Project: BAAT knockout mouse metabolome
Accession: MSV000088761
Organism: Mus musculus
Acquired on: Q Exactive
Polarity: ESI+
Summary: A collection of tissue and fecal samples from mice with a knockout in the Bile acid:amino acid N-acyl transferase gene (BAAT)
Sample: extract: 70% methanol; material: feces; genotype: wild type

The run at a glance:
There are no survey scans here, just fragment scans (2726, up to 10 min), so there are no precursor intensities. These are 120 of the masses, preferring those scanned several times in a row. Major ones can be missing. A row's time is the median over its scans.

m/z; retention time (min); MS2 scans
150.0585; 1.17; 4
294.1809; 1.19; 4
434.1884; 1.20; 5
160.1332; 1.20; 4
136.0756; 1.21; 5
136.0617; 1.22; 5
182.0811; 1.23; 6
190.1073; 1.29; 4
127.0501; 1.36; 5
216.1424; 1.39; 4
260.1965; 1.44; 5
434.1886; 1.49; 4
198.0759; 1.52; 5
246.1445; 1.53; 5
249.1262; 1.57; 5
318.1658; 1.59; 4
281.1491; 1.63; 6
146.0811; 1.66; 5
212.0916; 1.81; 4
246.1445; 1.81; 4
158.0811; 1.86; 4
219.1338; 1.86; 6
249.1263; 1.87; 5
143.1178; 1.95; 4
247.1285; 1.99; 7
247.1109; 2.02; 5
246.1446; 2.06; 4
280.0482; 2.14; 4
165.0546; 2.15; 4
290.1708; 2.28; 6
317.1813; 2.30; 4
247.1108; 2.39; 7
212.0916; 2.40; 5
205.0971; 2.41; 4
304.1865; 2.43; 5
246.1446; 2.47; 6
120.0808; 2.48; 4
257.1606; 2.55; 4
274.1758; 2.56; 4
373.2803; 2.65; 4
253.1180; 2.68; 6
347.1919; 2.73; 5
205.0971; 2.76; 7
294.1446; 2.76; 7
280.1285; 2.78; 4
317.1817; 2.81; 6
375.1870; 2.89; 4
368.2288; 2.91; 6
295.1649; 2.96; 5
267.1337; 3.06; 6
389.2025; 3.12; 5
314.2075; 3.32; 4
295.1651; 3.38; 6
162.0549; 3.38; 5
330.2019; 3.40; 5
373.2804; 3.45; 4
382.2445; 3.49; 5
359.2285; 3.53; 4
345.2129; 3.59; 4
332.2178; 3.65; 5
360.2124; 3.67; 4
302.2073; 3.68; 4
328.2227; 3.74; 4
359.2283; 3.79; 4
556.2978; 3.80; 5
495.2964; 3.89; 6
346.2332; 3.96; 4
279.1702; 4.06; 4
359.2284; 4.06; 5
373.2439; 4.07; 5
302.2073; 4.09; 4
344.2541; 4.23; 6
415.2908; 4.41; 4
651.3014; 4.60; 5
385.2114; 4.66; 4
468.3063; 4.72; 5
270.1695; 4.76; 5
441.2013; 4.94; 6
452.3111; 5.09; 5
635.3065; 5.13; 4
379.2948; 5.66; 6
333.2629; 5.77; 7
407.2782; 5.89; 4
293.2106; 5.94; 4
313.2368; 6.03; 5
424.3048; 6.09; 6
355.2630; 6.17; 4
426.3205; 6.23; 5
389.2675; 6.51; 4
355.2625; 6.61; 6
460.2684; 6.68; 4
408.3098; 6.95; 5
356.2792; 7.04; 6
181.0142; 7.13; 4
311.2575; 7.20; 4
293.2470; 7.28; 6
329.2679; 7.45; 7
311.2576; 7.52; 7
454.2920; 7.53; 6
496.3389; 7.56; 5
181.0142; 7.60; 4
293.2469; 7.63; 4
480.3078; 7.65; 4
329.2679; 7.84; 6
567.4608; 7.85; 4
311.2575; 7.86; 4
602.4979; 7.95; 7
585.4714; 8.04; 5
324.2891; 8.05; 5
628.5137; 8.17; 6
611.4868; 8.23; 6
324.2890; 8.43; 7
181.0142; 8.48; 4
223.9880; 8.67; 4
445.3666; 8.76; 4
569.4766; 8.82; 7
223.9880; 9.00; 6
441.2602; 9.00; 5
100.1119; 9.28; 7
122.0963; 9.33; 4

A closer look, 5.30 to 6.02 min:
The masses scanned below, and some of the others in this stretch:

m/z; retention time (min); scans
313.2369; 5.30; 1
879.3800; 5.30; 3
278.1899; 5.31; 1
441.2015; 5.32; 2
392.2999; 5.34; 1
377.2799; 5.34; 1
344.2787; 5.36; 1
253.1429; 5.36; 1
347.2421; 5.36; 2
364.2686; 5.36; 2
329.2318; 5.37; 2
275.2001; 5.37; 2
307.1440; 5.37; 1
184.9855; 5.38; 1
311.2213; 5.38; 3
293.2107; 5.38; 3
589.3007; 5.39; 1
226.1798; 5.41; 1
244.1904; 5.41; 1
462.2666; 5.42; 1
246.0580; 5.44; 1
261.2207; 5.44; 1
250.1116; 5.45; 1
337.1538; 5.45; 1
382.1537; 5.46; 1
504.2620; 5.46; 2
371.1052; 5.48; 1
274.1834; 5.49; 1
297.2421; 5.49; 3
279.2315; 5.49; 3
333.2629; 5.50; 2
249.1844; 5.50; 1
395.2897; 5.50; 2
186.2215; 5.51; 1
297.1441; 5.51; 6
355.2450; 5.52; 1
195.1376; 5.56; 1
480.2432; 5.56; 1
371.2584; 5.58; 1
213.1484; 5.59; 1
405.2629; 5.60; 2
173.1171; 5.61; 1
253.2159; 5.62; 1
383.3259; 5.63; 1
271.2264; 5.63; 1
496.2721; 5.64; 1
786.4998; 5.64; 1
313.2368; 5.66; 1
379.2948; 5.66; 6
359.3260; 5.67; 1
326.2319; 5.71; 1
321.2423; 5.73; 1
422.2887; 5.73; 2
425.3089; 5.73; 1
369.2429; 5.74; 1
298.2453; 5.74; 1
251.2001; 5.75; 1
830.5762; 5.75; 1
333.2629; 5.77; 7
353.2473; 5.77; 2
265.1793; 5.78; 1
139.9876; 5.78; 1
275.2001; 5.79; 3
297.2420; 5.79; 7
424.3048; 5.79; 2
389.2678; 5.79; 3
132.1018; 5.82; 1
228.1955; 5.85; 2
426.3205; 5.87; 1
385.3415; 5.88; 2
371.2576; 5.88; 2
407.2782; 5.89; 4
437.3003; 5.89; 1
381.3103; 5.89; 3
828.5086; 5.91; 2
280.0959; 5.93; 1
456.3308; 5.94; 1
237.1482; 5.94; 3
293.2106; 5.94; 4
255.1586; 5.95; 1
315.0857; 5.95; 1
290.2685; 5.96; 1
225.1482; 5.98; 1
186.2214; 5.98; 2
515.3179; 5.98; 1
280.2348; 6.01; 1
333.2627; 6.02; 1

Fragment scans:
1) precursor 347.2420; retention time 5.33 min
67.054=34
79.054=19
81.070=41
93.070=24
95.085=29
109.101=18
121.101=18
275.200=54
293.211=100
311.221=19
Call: Ion C18H35O6+, likely [M+H]+ of C18H34O6; structure open.
Peak assignments: 67.054 = C5H7+ | 79.054 = C6H7+ | 81.070 = C6H9+ | 93.070 = C7H9+ | 95.085 = C7H11+ | 109.101 = C8H13+ | 121.101 = C9H13+ | 275.200 = C18H27O2+ | 293.211 = C18H29O3+ | 311.221 = C18H31O4+

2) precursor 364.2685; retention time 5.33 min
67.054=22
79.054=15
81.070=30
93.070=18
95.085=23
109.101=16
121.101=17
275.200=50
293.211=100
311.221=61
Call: Comes out with scan 1, and the two masses fit one molecule, C18H34O6, as [M+H]+ there and [M+NH4]+ here. The ion is then C18H38NO6+.
Peak assignments: 67.054 = C5H7+ | 79.054 = C6H7+ | 81.070 = C6H9+ | 93.070 = C7H9+ | 95.085 = C7H11+ | 109.101 = C8H13+ | 121.101 = C9H13+ | 275.200 = C18H27O2+ | 293.211 = C18H29O3+ | 311.221 = C18H31O4+
Ranked candidates for C18H34O6 [M+NH4]+: 46% Phloionic acid, O=C(O)CCCCCCCC(O)C(O)CCCCCCCC(=O)O | 54% other

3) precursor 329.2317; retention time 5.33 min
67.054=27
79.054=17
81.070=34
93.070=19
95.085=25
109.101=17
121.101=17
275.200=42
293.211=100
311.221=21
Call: Comes out with scan 1, and the two masses fit one molecule, C18H34O6, as [M+H]+ there and [M+H-H2O]+ here. The ion is then C18H33O5+.
Peak assignments: 67.054 = C5H7+ | 79.054 = C6H7+ | 81.070 = C6H9+ | 93.070 = C7H9+ | 95.085 = C7H11+ | 109.101 = C8H13+ | 121.101 = C9H13+ | 275.200 = C18H27O2+ | 293.211 = C18H29O3+ | 311.221 = C18H31O4+

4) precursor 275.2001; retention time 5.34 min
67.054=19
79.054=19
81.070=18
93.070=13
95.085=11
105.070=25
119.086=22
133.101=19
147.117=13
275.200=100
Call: Composition C18H27O2+; not identified further. May be an in-source fragment.
Peak assignments: 67.054 = C5H7+ | 79.054 = C6H7+ | 81.070 = C6H9+ | 93.070 = C7H9+ | 95.085 = C7H11+ | 105.070 = C8H9+ | 119.086 = C9H11+ | 133.101 = C10H13+ | 147.117 = C11H15+ | 275.200 = C18H27O2+ (precursor)

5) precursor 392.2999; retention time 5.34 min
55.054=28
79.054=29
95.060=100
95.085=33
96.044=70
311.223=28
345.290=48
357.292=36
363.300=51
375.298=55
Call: Ion formula probably C20H42NO6+. This ion alone may not settle the call.

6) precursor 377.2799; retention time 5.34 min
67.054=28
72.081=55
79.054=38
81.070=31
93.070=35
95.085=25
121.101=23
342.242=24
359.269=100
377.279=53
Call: Ion formula probably C22H37N2O3+. This scan alone may not settle the call.
Peak assignments: 67.054 = C5H7+ | 72.081 = C4H10N+ | 79.054 = C6H7+ | 81.070 = C6H9+ | 93.070 = C7H9+ | 95.085 = C7H11+ | 121.101 = C9H13+ | 342.242 = C22H32NO2+ | 359.269 = C22H35N2O2+ | 377.279 = C22H37N2O3+ (precursor)

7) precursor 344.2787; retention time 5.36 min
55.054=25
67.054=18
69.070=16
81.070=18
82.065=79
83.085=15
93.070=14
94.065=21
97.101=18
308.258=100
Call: Composition C19H38NO4+; not identified further.
Peak assignments: 55.054 = C4H7+ | 67.054 = C5H7+ | 69.070 = C5H9+ | 81.070 = C6H9+ | 82.065 = C5H8N+ | 83.085 = C6H11+ | 93.070 = C7H9+ | 94.065 = C6H8N+ | 97.101 = C7H13+ | 308.258 = C19H34NO2+

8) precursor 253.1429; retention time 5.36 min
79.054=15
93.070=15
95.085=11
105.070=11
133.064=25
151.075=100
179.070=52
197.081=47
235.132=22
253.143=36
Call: Ion C14H21O4+, likely [M+H]+ of C14H20O4; structure open.
Peak assignments: 79.054 = C6H7+ | 93.070 = C7H9+ | 95.085 = C7H11+ | 105.070 = C8H9+ | 133.064 = C9H9O+ | 151.075 = C9H11O2+ | 179.070 = C10H11O3+ | 197.081 = C10H13O4+ | 235.132 = C14H19O3+ | 253.143 = C14H21O4+ (precursor)

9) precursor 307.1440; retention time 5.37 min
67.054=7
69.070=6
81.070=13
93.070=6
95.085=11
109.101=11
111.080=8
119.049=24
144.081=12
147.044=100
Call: Tentatively O=C(C=Cc1ccc(O)cc1)NCCc1c[nH]c2ccccc12 (C19H18N2O2, [M+H]+).
Peak assignments: 67.054 = C5H7+ | 69.070 = C5H9+ | 81.070 = C6H9+ | 93.070 = C7H9+ | 95.085 = C7H11+ | 109.101 = C8H13+ | 111.080 = C7H11O+ | 119.049 = C8H7O+ | 144.081 = C10H10N+ | 147.044 = C9H7O2+
Ranked candidates for C19H18N2O2 [M+H]+: 51% O=C(C=Cc1ccc(O)cc1)NCCc1c[nH]c2ccccc12 | 6% O=C(C=Cc1ccc(O)cc1)NCCc1cc2ccccc2[nH]1 | 43% other

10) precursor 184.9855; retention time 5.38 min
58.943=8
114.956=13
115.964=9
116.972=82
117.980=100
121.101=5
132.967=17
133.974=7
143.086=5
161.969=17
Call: Likely inorganic or metal-containing ion.

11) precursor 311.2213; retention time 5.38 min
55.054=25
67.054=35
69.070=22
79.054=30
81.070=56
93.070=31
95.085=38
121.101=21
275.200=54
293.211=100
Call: Appears at about the same time as scan 1, and the two masses fit one molecule, C18H34O6, as [M+H]+ there and [M+H-2H2O]+ here. So this ion is probably C18H31O4+.
Peak assignments: 55.054 = C4H7+ | 67.054 = C5H7+ | 69.070 = C5H9+ | 79.054 = C6H7+ | 81.070 = C6H9+ | 93.070 = C7H9+ | 95.085 = C7H11+ | 121.101 = C9H13+ | 275.200 = C18H27O2+ | 293.211 = C18H29O3+

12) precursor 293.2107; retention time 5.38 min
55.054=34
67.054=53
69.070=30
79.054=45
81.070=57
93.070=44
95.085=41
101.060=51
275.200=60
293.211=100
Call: Composition C18H29O3+; not identified further. Class: Fatty Acyls.
Peak assignments: 55.054 = C4H7+ | 67.054 = C5H7+ | 69.070 = C5H9+ | 79.054 = C6H7+ | 81.070 = C6H9+ | 93.070 = C7H9+ | 95.085 = C7H11+ | 101.060 = C5H9O2+ | 275.200 = C18H27O2+ | 293.211 = C18H29O3+ (precursor)

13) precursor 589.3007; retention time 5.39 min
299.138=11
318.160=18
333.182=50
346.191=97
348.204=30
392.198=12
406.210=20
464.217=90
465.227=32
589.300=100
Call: Ion C33H41N4O6+, likely [M+H]+ of C33H40N4O6; structure open. Class: Tetrapyrroles and derivatives.
Peak assignments: 299.138 = C17H19N2O3+ | 318.160 = C20H20N3O+ | 333.182 = C21H23N3O+• | 346.191 = C22H24N3O+ | 348.204 = C19H28N2O4+• | 406.210 = C21H30N2O6+• | 464.217 = C26H30N3O5+ | 465.227 = C28H33O6+ | 589.300 = C33H41N4O6+ (precursor)
Ranked candidates for C33H40N4O6 [M+H]+: 10% CC=C1C(=CC2=NC(=Cc3[nH]c(CC4NC(=O)C(CC)=C4C)c(C)c3CCC(=O)O)C(CCC(=O)O)=C2C)NC(=O)C1C (in silico) | 90% other

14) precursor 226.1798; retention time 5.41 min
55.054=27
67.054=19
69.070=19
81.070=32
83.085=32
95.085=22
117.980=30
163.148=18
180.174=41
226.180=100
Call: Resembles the [M+H-H2O]+ spectrum of FA 13:1;O2 (m/z 227.1642); the precursor differs by +HN -O. (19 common, 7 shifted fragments) That gives C13H24NO2+. The scaffold is a hypothesis.
Peak assignments: 55.054 = C4H7+ | 67.054 = C5H7+ | 69.070 = C5H9+ | 81.070 = C6H9+ | 83.085 = C6H11+ | 95.085 = C7H11+ | 163.148 = C12H19+ | 180.174 = C12H22N+ | 226.180 = C13H24NO2+ (precursor)

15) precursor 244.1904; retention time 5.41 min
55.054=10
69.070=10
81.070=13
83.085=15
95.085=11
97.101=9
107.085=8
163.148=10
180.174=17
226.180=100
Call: Ion C13H26NO3+, likely [M+H]+ of C13H25NO3; structure open.
Peak assignments: 55.054 = C4H7+ | 69.070 = C5H9+ | 81.070 = C6H9+ | 83.085 = C6H11+ | 95.085 = C7H11+ | 97.101 = C7H13+ | 107.085 = C8H11+ | 163.148 = C12H19+ | 180.174 = C12H22N+ | 226.180 = C13H24NO2+
Ranked candidates for C13H25NO3 [M+H]+: 21% 13-amino-13-oxotridecanoic acid, NC(=O)CCCCCCCCCCCC(=O)O (in silico) | 79% other

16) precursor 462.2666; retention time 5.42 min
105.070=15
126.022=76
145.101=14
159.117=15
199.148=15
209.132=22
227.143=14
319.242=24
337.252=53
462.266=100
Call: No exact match. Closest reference: Taurocholic acid, CC(CCC(=O)NCCS(=O)(=O)O)C1CCC2C3C(O)CC4CC(O)CCC4(C)C3CC(O)C12C ([M+H-2H2O]+ 480.2778), shifted by -18.0106 (-H2O). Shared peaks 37, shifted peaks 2. That gives C26H40NO4S+. Treat the relationship as a lead only.
Peak assignments: 105.070 = C8H9+ | 126.022 = C2H8NO3S+ | 145.101 = C11H13+ | 159.117 = C12H15+ | 199.148 = C15H19+ | 209.132 = C16H17+ | 319.242 = C24H31+ | 337.252 = C24H33O+ | 462.266 = C26H40NO4S+ (precursor)

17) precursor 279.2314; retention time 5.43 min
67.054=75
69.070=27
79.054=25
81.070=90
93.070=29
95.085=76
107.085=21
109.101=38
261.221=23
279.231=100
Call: Composition C18H31O2+; not identified further. Class: Fatty Acyls.
Peak assignments: 67.054 = C5H7+ | 69.070 = C5H9+ | 79.054 = C6H7+ | 81.070 = C6H9+ | 93.070 = C7H9+ | 95.085 = C7H11+ | 107.085 = C8H11+ | 109.101 = C8H13+ | 261.221 = C18H29O+ | 279.231 = C18H31O2+ (precursor)

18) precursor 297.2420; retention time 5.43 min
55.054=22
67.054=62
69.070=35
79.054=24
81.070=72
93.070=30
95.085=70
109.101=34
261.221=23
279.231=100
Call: Neutral losses: H2O to 279.231, 2 H2O to 261.221. By mass alone: 109.101 C8H13+, 95.085 C7H11+, 93.070 C7H9+, 81.070 C6H9+, 79.054 C6H7+, 69.070 C5H9+, 67.054 C5H7+, 55.054 C4H7+. No formula scored well. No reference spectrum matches.

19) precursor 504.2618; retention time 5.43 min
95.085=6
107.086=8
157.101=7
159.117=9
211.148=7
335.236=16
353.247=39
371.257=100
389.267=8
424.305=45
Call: Composition C24H42NO8S+; not identified further.

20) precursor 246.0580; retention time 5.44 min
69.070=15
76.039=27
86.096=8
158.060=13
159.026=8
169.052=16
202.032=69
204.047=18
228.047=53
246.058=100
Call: Ion C13H12NO2S+, likely [M+H]+ of C13H11NO2S; structure open.
Peak assignments: 76.039 = C2H6NO2+ | 158.060 = C10H8NO+ | 159.026 = C10H7S+ | 169.052 = C11H7NO+• | 202.032 = C11H8NOS+ | 204.047 = C11H10NOS+ | 228.047 = C13H10NOS+ | 246.058 = C13H12NO2S+ (precursor)

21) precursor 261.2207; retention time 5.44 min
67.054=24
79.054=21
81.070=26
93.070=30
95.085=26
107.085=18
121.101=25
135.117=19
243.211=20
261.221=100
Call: Composition C18H29O+; not identified further.
Peak assignments: 67.054 = C5H7+ | 79.054 = C6H7+ | 81.070 = C6H9+ | 93.070 = C7H9+ | 95.085 = C7H11+ | 107.085 = C8H11+ | 121.101 = C9H13+ | 135.117 = C10H15+ | 243.211 = C18H27+ | 261.221 = C18H29O+ (precursor)

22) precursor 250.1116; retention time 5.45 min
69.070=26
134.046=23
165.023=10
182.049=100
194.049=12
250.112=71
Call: Composition C11H16N5S+; not identified further. Class: Imidazopyrimidines.
Peak assignments: 69.070 = C5H9+ | 134.046 = C5H4N5+ | 165.023 = C6H5N4S+ | 182.049 = C6H8N5S+ | 194.049 = C7H8N5S+ | 250.112 = C11H16N5S+ (precursor)

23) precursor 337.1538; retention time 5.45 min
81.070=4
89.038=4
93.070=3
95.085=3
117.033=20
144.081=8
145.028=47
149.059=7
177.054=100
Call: Likely COc1cc(C=CC(=O)NCCc2c[nH]c3ccccc23)ccc1O (C20H20N2O3, [M+H]+).
Peak assignments: 81.070 = C6H9+ | 117.033 = C8H5O+ | 144.081 = C10H10N+ from *CCc1c[nH]c2ccccc12 | 145.028 = C9H5O2+ | 149.059 = C9H9O2+ from *C=Cc1ccc(O)c(OC)c1 | 177.054 = C10H9O3+ feruloyl acylium
Ranked candidates for C20H20N2O3 [M+H]+: 77% COc1cc(C=CC(=O)NCCc2c[nH]c3ccccc23)ccc1O | 23% other

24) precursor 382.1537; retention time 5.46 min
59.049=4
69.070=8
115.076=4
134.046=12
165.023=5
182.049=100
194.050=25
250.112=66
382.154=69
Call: Likely CSc1nc(NCC=C(C)C)c2ncn(C3OC(CO)C(O)C3O)c2n1 (C16H23N5O4S, [M+H]+).
Peak assignments: 59.049 = C3H7O+ | 69.070 = C5H9+ from *CC=C(C)C | 134.046 = C5H4N5+ | 165.023 = C6H5N4S+ | 182.049 = C6H8N5S+ | 194.050 = C7H8N5S+ | 250.112 = C11H16N5S+ from *n1cnc2c(NCC=C(C)C)nc(SC)nc21 | 382.154 = C16H24N5O4S+ (precursor)
Ranked candidates for C16H23N5O4S [M+H]+: 78% CSc1nc(NCC=C(C)C)c2ncn(C3OC(CO)C(O)C3O)c2n1 | 22% other

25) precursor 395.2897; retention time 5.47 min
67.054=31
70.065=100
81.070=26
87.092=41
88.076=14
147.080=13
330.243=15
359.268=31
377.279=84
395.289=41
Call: Ion C22H39N2O4+, likely [M+H]+ of C22H38N2O4; structure open.
Peak assignments: 67.054 = C5H7+ | 70.065 = C4H8N+ | 81.070 = C6H9+ | 87.092 = C4H11N2+ | 88.076 = C4H10NO+ | 147.080 = C10H11O+ | 330.243 = C21H32NO2+ | 359.268 = C22H35N2O2+ | 377.279 = C22H37N2O3+ | 395.289 = C22H39N2O4+ (precursor)

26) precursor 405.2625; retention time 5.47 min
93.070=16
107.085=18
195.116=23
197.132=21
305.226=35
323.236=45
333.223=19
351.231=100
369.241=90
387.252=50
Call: Ion C24H37O5+, likely [M+H]+ of C24H36O5; structure open. Class: Steroids and steroid derivatives.
Peak assignments: 93.070 = C7H9+ | 107.085 = C8H11+ | 195.116 = C15H15+ | 197.132 = C15H17+ | 305.226 = C23H29+ | 323.236 = C23H31O+ | 351.231 = C24H31O2+ | 369.241 = C24H33O3+ | 387.252 = C24H35O4+
Ranked candidates for C24H36O5 [M+H]+: 15% 12alpha-hydroxy-3,7-diketocholanic acid, CC(CCC(=O)O)C1CCC2C3C(=O)CC4CC(=O)CCC4(C)C3CC(O)C12C | 9% 3alpha,12alpha-Dihydroxy-6-oxo-5beta-chol-7-en-24-oic Acid, CC(CCC(=O)O)C1CCC2C3=CC(=O)C4CC(O)CCC4(C)C3CC(O)C21C | 4% 6,7-diketolithocholic acid, CC(CCC(=O)O)C1CCC2C3C(=O)C(=O)C4CC(O)CCC4(C)C3CCC12C | 4% 3alpha-Hydroxy-1,7-dioxo-5beta-cholan-24-oic Acid, CC(CCC(=O)O)C1CCC2C3C(=O)CC4CC(O)CC(=O)C4(C)C3CCC12C | 3% 2beta,3beta-Dihydroxy-6-oxo-5alpha-chol-7-en-24-oic acid, CC(CCC(=O)O)C1CCC2C3=CC(=O)C4CC(O)C(O)CC4(C)C3CCC21C | 65% other

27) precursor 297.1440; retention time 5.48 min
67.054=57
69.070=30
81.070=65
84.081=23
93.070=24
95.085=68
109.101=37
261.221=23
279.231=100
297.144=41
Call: Ion C14H21N2O5+, likely [M+H]+ of C14H20N2O5; structure open. Class: Carboxylic acids and derivatives. This scan alone may not settle the call.
Peak assignments: 67.054 = C5H7+ | 69.070 = C5H9+ | 81.070 = C6H9+ | 84.081 = C5H10N+ | 93.070 = C7H9+ | 95.085 = C7H11+ | 109.101 = C8H13+ | 297.144 = C14H21N2O5+ (precursor)
Ranked candidates for C14H20N2O5 [M+H]+: 9% CC(=O)NC(CCCCn1cc(O)c(=O)cc1C)C(=O)O (in silico) | 6% CC(=O)NC(CCCCn1ccc(=O)c(O)c1C)C(=O)O (in silico) | 85% other

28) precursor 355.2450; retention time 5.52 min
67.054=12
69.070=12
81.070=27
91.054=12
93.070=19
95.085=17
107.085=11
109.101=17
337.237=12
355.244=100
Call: By mass alone: 109.101 C8H13+, 107.085 C8H11+, 95.085 C7H11+, 93.070 C7H9+, 91.054 C7H7+, 81.070 C6H9+, 69.070 C5H9+, 67.054 C5H7+. Candidate ion formulas, none certain: C18H36NaO5+, score 0.22. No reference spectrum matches.

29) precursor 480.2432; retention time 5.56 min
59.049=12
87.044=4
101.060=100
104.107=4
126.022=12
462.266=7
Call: Ion formula probably C21H38NO11+. This ion alone may not settle the call.
Peak assignments: 59.049 = C3H7O+ | 101.060 = C5H9O2+ | 104.107 = C5H14NO+

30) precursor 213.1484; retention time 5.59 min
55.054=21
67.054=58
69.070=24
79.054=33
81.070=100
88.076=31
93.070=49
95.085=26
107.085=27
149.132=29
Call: Neutral losses: CH2O2 + H2O to 149.132. By mass alone: 149.132 C11H17+, 107.085 C8H11+, 95.085 C7H11+, 93.070 C7H9+, 81.070 C6H9+, 79.054 C6H7+, 69.070 C5H9+, 67.054 C5H7+, 55.054 C4H7+. No formula scored well. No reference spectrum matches.

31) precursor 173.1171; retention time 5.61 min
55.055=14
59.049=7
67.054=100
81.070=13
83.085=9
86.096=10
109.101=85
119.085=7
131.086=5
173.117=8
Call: Neutral losses: CH2O2 + H2O to 109.101. By mass alone: 109.101 C8H13+, 83.085 C6H11+, 81.070 C6H9+, 67.054 C5H7+, 59.049 C3H7O+, 55.055 C4H7+. No formula scored well. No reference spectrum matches.

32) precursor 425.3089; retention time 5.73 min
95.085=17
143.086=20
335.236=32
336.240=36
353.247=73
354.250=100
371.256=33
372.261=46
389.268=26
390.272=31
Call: Composition C24H42NO5+; not identified further. What was isolated is the M+1 isotope of that ion.

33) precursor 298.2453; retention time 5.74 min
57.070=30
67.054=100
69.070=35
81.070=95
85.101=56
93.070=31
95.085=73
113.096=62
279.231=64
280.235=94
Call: Neutral losses: H2O to 280.235. By mass alone: 95.085 C7H11+, 93.070 C7H9+, 85.101 C6H13+, 81.070 C6H9+, 69.070 C5H9+, 67.054 C5H7+, 57.070 C4H9+. No formula scored well. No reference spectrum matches.

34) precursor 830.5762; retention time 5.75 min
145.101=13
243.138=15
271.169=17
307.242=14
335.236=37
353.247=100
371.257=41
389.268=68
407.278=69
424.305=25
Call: Tentatively 3-alpha-7-beta-12-keto, CC(CCC(=O)O)C1CCC2C3C(O)CC4CC(O)CCC4(C)C3CC(=O)C12C (C24H38O5, [2M+NH4]+). Class: Steroids and steroid derivatives. This ion alone may not settle the call.
Peak assignments: 145.101 = C11H13+ | 243.138 = C16H19O2+ | 271.169 = C18H23O2+ | 307.242 = C23H31+ | 335.236 = C24H31O+ | 353.247 = C24H33O2+ | 371.257 = C24H35O3+ | 389.268 = C24H37O4+ | 407.278 = C24H39O5+ | 424.305 = C24H42NO5+

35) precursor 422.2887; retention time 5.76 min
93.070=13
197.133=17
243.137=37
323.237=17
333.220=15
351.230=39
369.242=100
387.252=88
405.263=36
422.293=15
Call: Tentatively 3a-7,12-diketo-cholanic-acid, CC(CCC(=O)O)C1CCC2C3C(=O)CC4CC(O)CCC4(C)C3CC(=O)C12C or a related isomer (C24H36O5, [M+NH4]+).
Peak assignments: 93.070 = C7H9+ | 197.133 = C15H17+ | 323.237 = C23H31O+ | 333.220 = C24H29O+ | 351.230 = C24H31O2+ | 369.242 = C24H33O3+ | 387.252 = C24H35O4+ | 405.263 = C24H37O5+ | 422.293 = C24H40NO5+ (precursor)
Ranked candidates for C24H36O5 [M+NH4]+: 47% 3a-7,12-diketo-cholanic-acid, CC(CCC(=O)O)C1CCC2C3C(=O)CC4CC(O)CCC4(C)C3CC(=O)C12C | 53% other

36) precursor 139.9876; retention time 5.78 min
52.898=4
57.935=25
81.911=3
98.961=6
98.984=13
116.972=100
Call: Likely inorganic or metal-containing ion.

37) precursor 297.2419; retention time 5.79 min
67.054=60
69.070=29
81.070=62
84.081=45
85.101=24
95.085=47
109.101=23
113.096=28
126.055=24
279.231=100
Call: Neutral losses: H2O to 279.231. By mass alone: 113.096 C7H13O+, 109.101 C8H13+, 95.085 C7H11+, 85.101 C6H13+, 84.081 C5H10N+, 81.070 C6H9+, 69.070 C5H9+, 67.054 C5H7+. No formula scored well. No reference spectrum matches.

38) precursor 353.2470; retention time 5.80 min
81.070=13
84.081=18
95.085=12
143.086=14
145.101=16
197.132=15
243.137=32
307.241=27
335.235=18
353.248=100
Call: Neutral losses: CH2O2 to 307.241. By mass alone: 145.101 C11H13+, 143.086 C11H11+, 95.085 C7H11+, 84.081 C5H10N+, 81.070 C6H9+. No formula scored well. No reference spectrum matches.

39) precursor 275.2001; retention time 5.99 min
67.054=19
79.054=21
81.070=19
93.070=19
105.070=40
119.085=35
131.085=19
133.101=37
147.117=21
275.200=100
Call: By mass alone: 147.117 C11H15+, 133.101 C10H13+, 131.085 C10H11+, 119.085 C9H11+, 105.070 C8H9+, 93.070 C7H9+, 81.070 C6H9+, 79.054 C6H7+, 67.054 C5H7+. No formula scored well. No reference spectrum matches.

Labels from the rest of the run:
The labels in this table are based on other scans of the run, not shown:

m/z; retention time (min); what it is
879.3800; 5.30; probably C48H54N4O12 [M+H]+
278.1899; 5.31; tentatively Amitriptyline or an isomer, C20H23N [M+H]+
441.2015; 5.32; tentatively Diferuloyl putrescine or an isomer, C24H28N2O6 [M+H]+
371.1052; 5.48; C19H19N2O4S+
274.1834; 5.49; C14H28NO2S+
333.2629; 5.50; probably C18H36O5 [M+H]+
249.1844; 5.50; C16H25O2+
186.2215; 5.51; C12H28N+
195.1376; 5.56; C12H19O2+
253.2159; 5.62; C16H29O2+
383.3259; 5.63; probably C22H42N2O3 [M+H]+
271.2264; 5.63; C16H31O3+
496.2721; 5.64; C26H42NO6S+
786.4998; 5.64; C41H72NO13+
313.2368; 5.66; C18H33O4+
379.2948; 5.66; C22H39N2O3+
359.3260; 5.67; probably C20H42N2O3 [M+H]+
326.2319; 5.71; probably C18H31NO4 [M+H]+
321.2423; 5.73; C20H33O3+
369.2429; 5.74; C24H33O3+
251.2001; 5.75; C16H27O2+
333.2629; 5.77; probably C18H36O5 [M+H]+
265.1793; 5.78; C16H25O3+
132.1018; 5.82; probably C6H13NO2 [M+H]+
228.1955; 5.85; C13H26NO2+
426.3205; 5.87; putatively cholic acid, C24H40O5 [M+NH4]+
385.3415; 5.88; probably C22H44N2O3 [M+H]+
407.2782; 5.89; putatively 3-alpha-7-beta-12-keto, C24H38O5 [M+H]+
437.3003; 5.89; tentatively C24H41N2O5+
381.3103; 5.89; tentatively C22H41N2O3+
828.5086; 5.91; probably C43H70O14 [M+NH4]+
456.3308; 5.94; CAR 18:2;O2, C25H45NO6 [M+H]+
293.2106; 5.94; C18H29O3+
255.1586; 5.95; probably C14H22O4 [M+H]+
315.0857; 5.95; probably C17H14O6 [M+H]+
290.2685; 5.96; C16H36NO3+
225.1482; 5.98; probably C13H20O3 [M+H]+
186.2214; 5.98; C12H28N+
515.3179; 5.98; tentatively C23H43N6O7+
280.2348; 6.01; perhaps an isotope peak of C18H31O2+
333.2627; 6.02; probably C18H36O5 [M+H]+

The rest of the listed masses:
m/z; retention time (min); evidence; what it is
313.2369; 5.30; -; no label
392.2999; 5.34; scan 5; tentatively C20H42NO6+
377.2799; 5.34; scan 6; tentatively C22H37N2O3+
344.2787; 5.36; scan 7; C19H38NO4+
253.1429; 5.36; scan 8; probably C14H20O4 [M+H]+
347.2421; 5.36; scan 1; probably C18H34O6 [M+H]+
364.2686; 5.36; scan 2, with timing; probably [M+NH4]+ of the molecule that gives 347.2421 (C18H34O6)
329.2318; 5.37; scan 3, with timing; probably [M+H-H2O]+ of the molecule that gives 347.2421 (C18H34O6)
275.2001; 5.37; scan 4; C18H27O2+
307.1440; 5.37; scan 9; tentatively O=C(C=Cc1ccc(O)cc1)NCCc1c[nH]c2ccccc12, C19H18N2O2 [M+H]+
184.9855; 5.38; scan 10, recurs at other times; probably an inorganic or metal-containing ion (perhaps background, or a peak's tail)
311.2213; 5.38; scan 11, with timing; probably [M+H-2H2O]+ of the molecule that gives 347.2421 (C18H34O6)
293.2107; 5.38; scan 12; C18H29O3+
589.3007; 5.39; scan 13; probably C33H40N4O6 [M+H]+
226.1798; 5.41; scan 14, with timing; probably [M+H-H2O]+ of the molecule that gives 244.1904 (C13H25NO3)
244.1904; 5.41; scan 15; probably C13H25NO3 [M+H]+
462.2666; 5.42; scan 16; C26H40NO4S+
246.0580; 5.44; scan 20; probably C13H11NO2S [M+H]+
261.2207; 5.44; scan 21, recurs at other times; C18H29O+ (perhaps background, or a peak's tail)
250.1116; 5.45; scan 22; C11H16N5S+
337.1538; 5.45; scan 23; likely COc1cc(C=CC(=O)NCCc2c[nH]c3ccccc23)ccc1O, C20H20N2O3 [M+H]+
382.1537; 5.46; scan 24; likely CSc1nc(NCC=C(C)C)c2ncn(C3OC(CO)C(O)C3O)c2n1, C16H23N5O4S [M+H]+
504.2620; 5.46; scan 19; probably C24H42NO8S+
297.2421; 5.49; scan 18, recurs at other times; no label (perhaps background, or a peak's tail)
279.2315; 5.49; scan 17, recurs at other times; C18H31O2+ (perhaps background, or a peak's tail)
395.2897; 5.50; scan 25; probably C22H38N2O4 [M+H]+
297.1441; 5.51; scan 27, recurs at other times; probably C14H20N2O5 [M+H]+ (perhaps background, or a peak's tail)
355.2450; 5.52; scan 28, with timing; probably [M+Na]+ of the molecule that gives 333.2629 (C18H36O5)
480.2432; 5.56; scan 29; tentatively C21H38NO11+
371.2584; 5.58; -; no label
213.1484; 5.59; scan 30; no label
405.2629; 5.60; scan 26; probably C24H36O5 [M+H]+
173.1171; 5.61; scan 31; no label
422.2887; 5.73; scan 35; tentatively 3a-7,12-diketo-cholanic-acid or an isomer, C24H36O5 [M+NH4]+
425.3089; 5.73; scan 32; perhaps an isotope peak of C24H42NO5+
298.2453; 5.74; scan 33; no label
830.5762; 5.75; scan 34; tentatively 3-alpha-7-beta-12-keto, C24H38O5 [2M+NH4]+
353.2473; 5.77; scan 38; no label
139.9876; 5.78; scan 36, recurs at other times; probably an inorganic or metal-containing ion (perhaps background, or a peak's tail)
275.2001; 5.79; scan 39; no label
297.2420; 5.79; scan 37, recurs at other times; no label (perhaps background, or a peak's tail)
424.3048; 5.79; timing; probably [M+NH4]+ of the molecule that gives 830.5762 (tentatively 3-alpha-7-beta-12-keto)
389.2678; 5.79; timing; probably [M+H-H2O]+ of the molecule that gives 830.5762 (tentatively 3-alpha-7-beta-12-keto)
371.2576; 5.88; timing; probably [M+H-2H2O]+ of the molecule that gives 407.2782 (putatively 3-alpha-7-beta-12-keto)
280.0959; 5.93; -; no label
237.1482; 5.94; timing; probably [M+H-H2O]+ of the molecule that gives 255.1586 (C14H22O4)

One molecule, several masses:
- At 5.36 min, 4 masses probably come from one molecule, C18H34O6: 347.2421 [M+H]+, 364.2686 [M+NH4]+, 329.2318 [M+H-H2O]+ and 311.2213 [M+H-2H2O]+.
- At 5.41 min, 2 masses probably come from one molecule, C13H25NO3: 244.1904 [M+H]+ and 226.1798 [M+H-H2O]+.
- At 5.50 min, 2 masses probably come from one molecule, C18H36O5: 333.2629 [M+H]+ and 355.2450 [M+Na]+.
- At 5.75 min, 3 masses probably come from one molecule, tentatively 3-alpha-7-beta-12-keto (C24H38O5): 830.5762 [2M+NH4]+, 424.3048 [M+NH4]+ and 389.2678 [M+H-H2O]+.
- At 5.89 min, 2 masses probably come from one molecule, putatively 3-alpha-7-beta-12-keto (C24H38O5): 407.2782 [M+H]+ and 371.2576 [M+H-2H2O]+.
- At 5.95 min, 2 masses probably come from one molecule, C14H22O4: 255.1586 [M+H]+ and 237.1482 [M+H-H2O]+.